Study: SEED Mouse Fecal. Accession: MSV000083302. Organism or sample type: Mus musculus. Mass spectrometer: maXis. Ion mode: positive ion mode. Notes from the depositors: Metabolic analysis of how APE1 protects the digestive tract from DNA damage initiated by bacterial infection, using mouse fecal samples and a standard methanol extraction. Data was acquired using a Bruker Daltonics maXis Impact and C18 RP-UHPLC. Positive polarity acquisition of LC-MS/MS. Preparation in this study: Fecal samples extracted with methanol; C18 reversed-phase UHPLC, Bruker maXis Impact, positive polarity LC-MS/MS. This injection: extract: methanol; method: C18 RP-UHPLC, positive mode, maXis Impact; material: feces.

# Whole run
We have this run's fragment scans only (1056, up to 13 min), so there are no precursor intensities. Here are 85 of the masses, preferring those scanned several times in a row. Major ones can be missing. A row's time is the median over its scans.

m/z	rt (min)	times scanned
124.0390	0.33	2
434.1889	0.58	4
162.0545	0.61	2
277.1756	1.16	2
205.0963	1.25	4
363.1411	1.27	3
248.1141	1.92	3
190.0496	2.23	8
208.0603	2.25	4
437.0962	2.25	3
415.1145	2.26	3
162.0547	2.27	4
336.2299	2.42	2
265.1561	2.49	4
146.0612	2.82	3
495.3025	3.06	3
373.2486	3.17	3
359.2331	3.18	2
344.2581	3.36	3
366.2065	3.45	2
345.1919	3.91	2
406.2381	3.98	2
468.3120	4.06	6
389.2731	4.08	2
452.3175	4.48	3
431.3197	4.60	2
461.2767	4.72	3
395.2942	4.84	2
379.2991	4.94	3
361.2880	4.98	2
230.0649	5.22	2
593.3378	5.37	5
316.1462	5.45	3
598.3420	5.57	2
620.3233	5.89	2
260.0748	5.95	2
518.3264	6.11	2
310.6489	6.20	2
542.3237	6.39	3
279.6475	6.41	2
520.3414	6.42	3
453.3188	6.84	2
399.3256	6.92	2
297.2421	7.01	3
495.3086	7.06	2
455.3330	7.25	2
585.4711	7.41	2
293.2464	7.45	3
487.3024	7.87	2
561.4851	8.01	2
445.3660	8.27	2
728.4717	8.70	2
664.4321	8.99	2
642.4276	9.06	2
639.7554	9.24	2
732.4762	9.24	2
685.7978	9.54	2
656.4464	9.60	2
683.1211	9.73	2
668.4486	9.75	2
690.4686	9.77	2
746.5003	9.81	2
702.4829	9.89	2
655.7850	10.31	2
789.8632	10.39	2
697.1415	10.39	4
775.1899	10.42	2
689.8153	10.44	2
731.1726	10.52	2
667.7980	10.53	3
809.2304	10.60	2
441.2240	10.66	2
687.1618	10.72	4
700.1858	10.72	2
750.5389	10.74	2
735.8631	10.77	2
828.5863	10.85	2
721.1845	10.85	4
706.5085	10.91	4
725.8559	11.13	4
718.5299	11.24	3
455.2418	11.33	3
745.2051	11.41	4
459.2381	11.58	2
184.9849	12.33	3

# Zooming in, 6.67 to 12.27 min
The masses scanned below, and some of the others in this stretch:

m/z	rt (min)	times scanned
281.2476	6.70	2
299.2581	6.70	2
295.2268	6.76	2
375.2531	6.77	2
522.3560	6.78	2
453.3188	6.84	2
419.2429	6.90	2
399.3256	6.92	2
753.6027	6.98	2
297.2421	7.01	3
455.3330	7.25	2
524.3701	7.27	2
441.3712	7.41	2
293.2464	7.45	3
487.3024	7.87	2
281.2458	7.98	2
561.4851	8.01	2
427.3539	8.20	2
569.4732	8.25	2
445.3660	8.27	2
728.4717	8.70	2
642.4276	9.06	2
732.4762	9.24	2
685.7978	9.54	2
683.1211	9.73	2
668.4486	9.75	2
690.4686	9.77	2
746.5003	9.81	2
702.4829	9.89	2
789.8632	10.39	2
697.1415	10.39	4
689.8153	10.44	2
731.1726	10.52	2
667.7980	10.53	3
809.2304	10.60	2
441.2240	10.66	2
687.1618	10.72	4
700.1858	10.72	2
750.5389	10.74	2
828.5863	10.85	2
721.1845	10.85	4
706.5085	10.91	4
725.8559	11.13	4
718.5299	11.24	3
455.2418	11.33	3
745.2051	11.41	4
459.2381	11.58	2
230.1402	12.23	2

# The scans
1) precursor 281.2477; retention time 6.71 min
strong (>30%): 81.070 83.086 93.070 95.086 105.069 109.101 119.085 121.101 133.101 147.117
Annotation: Ion formula C18H33O2+; adduct and structure open. (p = 1.00). Likely class: Fatty Acyls.
Peak formulas, by exact mass: m/z 147.117 C11H15+; m/z 133.101 C10H13+; m/z 121.101 C9H13+ (loss of C9H20O2); m/z 119.085 C9H11+; m/z 109.101 C8H13+ (loss of C10H20O2); m/z 105.069 C8H9+; m/z 95.086 C7H11+ (loss of C11H22O2); m/z 93.070 C7H9+ (loss of C11H24O2); m/z 83.086 C6H11+ (loss of C12H22O2); m/z 81.070 C6H9+

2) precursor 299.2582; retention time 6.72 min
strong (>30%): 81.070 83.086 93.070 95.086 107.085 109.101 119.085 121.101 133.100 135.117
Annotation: A weak lead: FA 18:1;O, C18H34O3, [M+H]+. (p = 0.51).
Peak formulas, by exact mass: m/z 135.117 C10H15+; m/z 133.100 C10H13+; m/z 121.101 C9H13+; m/z 119.085 C9H11+; m/z 109.101 C8H13+ (loss of C10H22O3); m/z 107.085 C8H11+; m/z 95.086 C7H11+; m/z 93.070 C7H9+; m/z 83.086 C6H11+; m/z 81.070 C6H9+

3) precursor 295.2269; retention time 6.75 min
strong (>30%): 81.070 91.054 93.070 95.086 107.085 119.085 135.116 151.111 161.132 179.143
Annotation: Ion C18H31O3+, likely [M+H]+ of C18H30O3; structure open. (p = 0.82).
Peak formulas, by exact mass: m/z 179.143 C12H19O+ (loss of C6H12O2); m/z 161.132 C12H17+ (loss of C6H14O3); m/z 151.111 C10H15O+ (loss of C8H16O2); m/z 135.116 C10H15+ (loss of C8H16O3); m/z 119.085 C9H11+ (loss of C9H20O3); m/z 107.085 C8H11+ (loss of C10H20O3); m/z 95.086 C7H11+; m/z 93.070 C7H9+; m/z 91.054 C7H7+; m/z 81.070 C6H9+

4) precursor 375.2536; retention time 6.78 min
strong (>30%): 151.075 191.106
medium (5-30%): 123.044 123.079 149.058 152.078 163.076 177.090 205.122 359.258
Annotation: [M+H]+ of C23H34O4; best candidate, uncertain: CC(=CCCC1(C)CCc2cc(O)c(C)c(C)c2O1)CCCC(C)C(=O)O. (p = 0.57).
Peak formulas, by exact mass: m/z 205.122 C13H17O2+ (loss of C10H18O2); m/z 191.106 C12H15O2+ (loss of C11H20O2); m/z 177.090 C11H13O2+ (loss of C12H22O2); m/z 163.076 C10H11O2+; m/z 151.075 C9H11O2+; m/z 123.079 C8H11O+; m/z 123.044 C7H7O2+
Possible structures for C23H34O4 [M+H]+ (probability): CC(=CCCC1(C)CCc2cc(O)c(C)c(C)c2O1)CCCC(C)C(=O)O: 0.57; none of these: 0.43

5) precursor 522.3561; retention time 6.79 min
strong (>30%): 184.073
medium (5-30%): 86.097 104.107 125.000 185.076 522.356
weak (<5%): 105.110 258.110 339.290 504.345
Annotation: Ion formula C26H53NO7P+; adduct and structure open. (p = 1.00). Likely class: Glycerophospholipids.
Peak formulas, by exact mass: m/z 522.356 precursor; m/z 504.345 C26H51NO6P+ (loss of H2O); m/z 184.073 C5H15NO4P+; m/z 125.000 C2H6O4P+; m/z 104.107 C5H14NO+; m/z 86.097 C5H12N+

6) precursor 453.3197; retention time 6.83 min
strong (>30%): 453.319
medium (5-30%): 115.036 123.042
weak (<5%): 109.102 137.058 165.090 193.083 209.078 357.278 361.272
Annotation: Best ion formula, uncertain: C24H46NaO6+. This scan alone may not settle the call. (p = 0.78).
Peak formulas, by exact mass: m/z 453.319 precursor; m/z 209.078 C9H14NaO4+; m/z 193.083 C9H14NaO3+; m/z 137.058 C6H10NaO2+; m/z 115.036 C3H8NaO3+; m/z 109.102 C8H13+
Possible structures for C24H46O6 [M+Na]+ (probability): Sorbitan stearate, CCCCCCCCCCCCCCCCCC(=O)OCC(O)C1OCC(O)C1O: 0.20; none of these: 0.80

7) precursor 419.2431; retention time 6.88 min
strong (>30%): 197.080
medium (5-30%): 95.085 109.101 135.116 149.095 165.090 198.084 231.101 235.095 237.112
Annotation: Ion formula C24H35O6+; adduct and structure open. (p = 0.99). Likely class: Prenol lipids.
Peak formulas, by exact mass: m/z 237.112 C13H17O4+ (loss of C11H18O2); m/z 235.095 C13H15O4+ (loss of C11H20O2); m/z 231.101 C14H15O3+ (loss of C10H20O3); m/z 197.080 C10H13O4+; m/z 165.090 C10H13O2+; m/z 149.095 C10H13O+; m/z 135.116 C10H15+; m/z 109.101 C8H13+; m/z 95.085 C7H11+

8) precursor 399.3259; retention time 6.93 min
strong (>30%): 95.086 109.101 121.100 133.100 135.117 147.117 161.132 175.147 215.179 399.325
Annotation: Ion C27H43O2+, likely [M+H-2H2O]+ of C27H46O4; structure open. (p = 0.74). Likely class: Steroids and steroid derivatives.
Peak formulas, by exact mass: m/z 399.325 precursor; m/z 215.179 C16H23+ (loss of C11H20O2); m/z 175.147 C13H19+; m/z 161.132 C12H17+; m/z 147.117 C11H15+; m/z 135.117 C10H15+; m/z 133.100 C10H13+; m/z 121.100 C9H13+; m/z 109.101 C8H13+; m/z 95.086 C7H11+
Possible structures (probability): 3beta,7beta-Dihydroxy-5beta-cholestan-26-oic acid, CC(CCCC(C)C1CCC2C3C(O)CC4CC(O)CCC4(C)C3CCC12C)C(=O)O as [M+H-2H2O]+: 0.21; 3-hydroxy-5-cholestenoic acid, CC(CCCC(C)C1CCC2C3CC=C4CC(O)CCC4(C)C3CCC12C)C(=O)O as [M+H-H2O]+: 0.20; none of these: 0.59

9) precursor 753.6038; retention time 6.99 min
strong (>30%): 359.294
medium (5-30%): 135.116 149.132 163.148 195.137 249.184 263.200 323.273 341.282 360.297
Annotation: Ion formula C48H81O6+; adduct and structure open. (p = 1.00). Likely class: Steroids and steroid derivatives.
Peak formulas, by exact mass: m/z 359.294 C24H39O2+; m/z 341.282 C24H37O+; m/z 323.273 C24H35+; m/z 263.200 C17H27O2+; m/z 249.184 C16H25O2+; m/z 195.137 C12H19O2+; m/z 163.148 C12H19+; m/z 149.132 C11H17+; m/z 135.116 C10H15+

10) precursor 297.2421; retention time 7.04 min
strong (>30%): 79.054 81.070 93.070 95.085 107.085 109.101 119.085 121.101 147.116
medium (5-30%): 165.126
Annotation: Ion formula C18H33O3+; adduct and structure open. (p = 1.00).
Peak formulas, by exact mass: m/z 165.126 C11H17O+ (loss of C7H16O2); m/z 147.116 C11H15+; m/z 121.101 C9H13+ (loss of C9H20O3); m/z 119.085 C9H11+; m/z 109.101 C8H13+ (loss of C10H20O3); m/z 107.085 C8H11+ (loss of C10H22O3); m/z 95.085 C7H11+; m/z 93.070 C7H9+; m/z 81.070 C6H9+; m/z 79.054 C6H7+

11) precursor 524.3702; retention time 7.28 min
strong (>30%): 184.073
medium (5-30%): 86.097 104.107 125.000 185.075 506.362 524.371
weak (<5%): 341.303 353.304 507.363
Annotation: Ion formula C26H55NO7P+; adduct and structure open. (p = 1.00).
Peak formulas, by exact mass: m/z 524.371 precursor; m/z 506.362 C26H53NO6P+ (loss of H2O); m/z 184.073 C5H15NO4P+; m/z 125.000 C2H6O4P+; m/z 104.107 C5H14NO+; m/z 86.097 C5H12N+

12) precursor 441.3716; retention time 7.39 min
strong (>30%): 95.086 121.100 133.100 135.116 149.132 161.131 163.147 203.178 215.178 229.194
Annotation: Ion formula C30H49O2+; adduct and structure open. (p = 1.00). Likely class: Prenol lipids.
Peak formulas, by exact mass: m/z 229.194 C17H25+; m/z 215.178 C16H23+; m/z 203.178 C15H23+; m/z 163.147 C12H19+; m/z 161.131 C12H17+; m/z 149.132 C11H17+; m/z 135.116 C10H15+; m/z 133.100 C10H13+; m/z 121.100 C9H13+; m/z 95.086 C7H11+

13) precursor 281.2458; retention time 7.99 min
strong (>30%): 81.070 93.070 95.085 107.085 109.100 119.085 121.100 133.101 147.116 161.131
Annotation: Ion formula C18H33O2+; adduct and structure open. (p = 1.00).
Peak formulas, by exact mass: m/z 147.116 C11H15+; m/z 133.101 C10H13+; m/z 121.100 C9H13+ (loss of C9H20O2); m/z 119.085 C9H11+; m/z 109.100 C8H13+ (loss of C10H20O2); m/z 107.085 C8H11+ (loss of C10H22O2); m/z 95.085 C7H11+ (loss of C11H22O2); m/z 93.070 C7H9+ (loss of C11H24O2); m/z 81.070 C6H9+

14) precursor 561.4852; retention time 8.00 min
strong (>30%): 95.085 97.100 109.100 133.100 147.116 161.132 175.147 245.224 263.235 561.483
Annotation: Ion formula C36H65O4+; adduct and structure open. (p = 1.00).
Peak formulas, by exact mass: m/z 561.483 precursor; m/z 263.235 C18H31O+; m/z 245.224 C18H29+; m/z 175.147 C13H19+; m/z 161.132 C12H17+; m/z 147.116 C11H15+; m/z 133.100 C10H13+; m/z 109.100 C8H13+; m/z 97.100 C7H13+; m/z 95.085 C7H11+

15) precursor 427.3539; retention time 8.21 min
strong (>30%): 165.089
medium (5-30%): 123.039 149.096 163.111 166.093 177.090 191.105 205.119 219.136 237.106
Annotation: Ion formula C29H47O2+; adduct and structure open. (p = 0.94). Likely class: Prenol lipids.
Peak formulas, by exact mass: m/z 219.136 C14H19O2+; m/z 191.105 C12H15O2+; m/z 177.090 C11H13O2+; m/z 165.089 C10H13O2+; m/z 163.111 C11H15O+; m/z 149.096 C10H13O+
Possible structures for C29H46O2 [M+H]+ (probability): CC(C)=CCCC(C)=CCCC(C)CCCC1(C)CCc2c(C)c(O)c(C)c(C)c2O1: 0.48; none of these: 0.52

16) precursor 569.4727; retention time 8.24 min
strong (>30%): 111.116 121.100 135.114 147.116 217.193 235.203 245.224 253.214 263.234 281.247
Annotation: Best ion formula, uncertain: C34H65O6+. Another ion of the same compound would help confirm this. (p = 0.51).
Peak formulas, by exact mass: m/z 281.247 C18H33O2+; m/z 263.234 C18H31O+; m/z 253.214 C16H29O2+; m/z 245.224 C18H29+; m/z 235.203 C16H27O+; m/z 147.116 C11H15+; m/z 121.100 C9H13+; m/z 111.116 C8H15+

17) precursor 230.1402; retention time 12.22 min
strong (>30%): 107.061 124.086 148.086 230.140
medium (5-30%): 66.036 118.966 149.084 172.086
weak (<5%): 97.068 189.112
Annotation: Ion formula C12H16N5+; adduct and structure open. (p = 1.00). Likely class: Diazines.
Peak formulas, by exact mass: m/z 230.140 precursor; m/z 189.112 C10H13N4+ (loss of C2H3N); m/z 172.086 C10H10N3+ (loss of C2H6N2); m/z 149.084 C7H9N4+ (loss of C5H7N); m/z 148.086 C8H10N3+ (loss of C4H6N2); m/z 124.086 C6H10N3+ (loss of C6H6N2); m/z 107.061 C6H7N2+ (loss of C6H9N3)

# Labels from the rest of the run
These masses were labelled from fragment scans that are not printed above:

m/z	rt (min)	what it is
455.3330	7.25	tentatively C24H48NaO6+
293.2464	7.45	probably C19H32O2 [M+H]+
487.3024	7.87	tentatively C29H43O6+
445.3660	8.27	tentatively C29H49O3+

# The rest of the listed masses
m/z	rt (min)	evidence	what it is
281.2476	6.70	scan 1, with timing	probably [M+H-H2O]+ of the molecule that gives 299.2581 (tentatively FA 18:1;O)
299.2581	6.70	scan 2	tentatively FA 18:1;O, C18H34O3 [M+H]+
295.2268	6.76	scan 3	probably C18H30O3 [M+H]+
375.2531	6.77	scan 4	tentatively CC(=CCCC1(C)CCc2cc(O)c(C)c(C)c2O1)CCCC(C)C(=O)O, C23H34O4 [M+H]+
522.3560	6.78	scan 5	C26H53NO7P+
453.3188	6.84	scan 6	tentatively C24H46NaO6+
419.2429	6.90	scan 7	C24H35O6+
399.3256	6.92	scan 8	probably C27H46O4 [M+H-2H2O]+
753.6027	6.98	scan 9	C48H81O6+
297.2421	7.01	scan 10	C18H33O3+
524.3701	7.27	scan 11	C26H55NO7P+
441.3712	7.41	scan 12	C30H49O2+
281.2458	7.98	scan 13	C18H33O2+
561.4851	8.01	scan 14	C36H65O4+
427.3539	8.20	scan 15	C29H47O2+
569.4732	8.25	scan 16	tentatively C34H65O6+
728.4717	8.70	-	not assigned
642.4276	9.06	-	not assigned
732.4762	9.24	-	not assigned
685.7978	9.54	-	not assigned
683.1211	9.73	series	likely a PEG-type polymer or detergent, in a series with steps of C2H4O
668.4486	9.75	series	likely a PEG-type polymer or detergent, in a series with steps of C2H4O
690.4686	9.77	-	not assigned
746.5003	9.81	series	likely a PEG-type polymer or detergent, in a series with steps of C2H4O
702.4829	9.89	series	likely a PEG-type polymer or detergent, in a series with steps of C2H4O
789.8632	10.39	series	likely a PEG-type polymer or detergent, in a series with steps of C2H4O
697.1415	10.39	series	likely a PEG-type polymer or detergent, in a series with steps of C2H4O
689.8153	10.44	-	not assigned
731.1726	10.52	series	likely a PEG-type polymer or detergent, in a series with steps of C2H4O
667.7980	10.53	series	likely a PEG-type polymer or detergent, in a series with steps of C2H4O
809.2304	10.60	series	likely a PEG-type polymer or detergent, in a series with steps of C2H4O
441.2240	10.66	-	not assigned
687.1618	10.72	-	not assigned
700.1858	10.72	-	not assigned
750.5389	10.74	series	likely a PEG-type polymer or detergent, in a series with steps of C2H4O
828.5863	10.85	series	likely a PEG-type polymer or detergent, in a series with steps of C2H4O
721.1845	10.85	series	likely a PEG-type polymer or detergent, in a series with steps of C2H4O
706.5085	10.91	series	likely a PEG-type polymer or detergent, in a series with steps of C2H4O
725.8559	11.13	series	likely a PEG-type polymer or detergent, in a series with steps of C2H4O
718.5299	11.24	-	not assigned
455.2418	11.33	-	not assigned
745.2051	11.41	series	likely a PEG-type polymer or detergent, in a series with steps of C2H4O
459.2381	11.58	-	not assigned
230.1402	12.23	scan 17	C12H16N5+

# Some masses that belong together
- At 6.70 min, 2 masses probably come from one molecule, tentatively FA 18:1;O (C18H34O3): 299.2581 [M+H]+ and 281.2476 [M+H-H2O]+.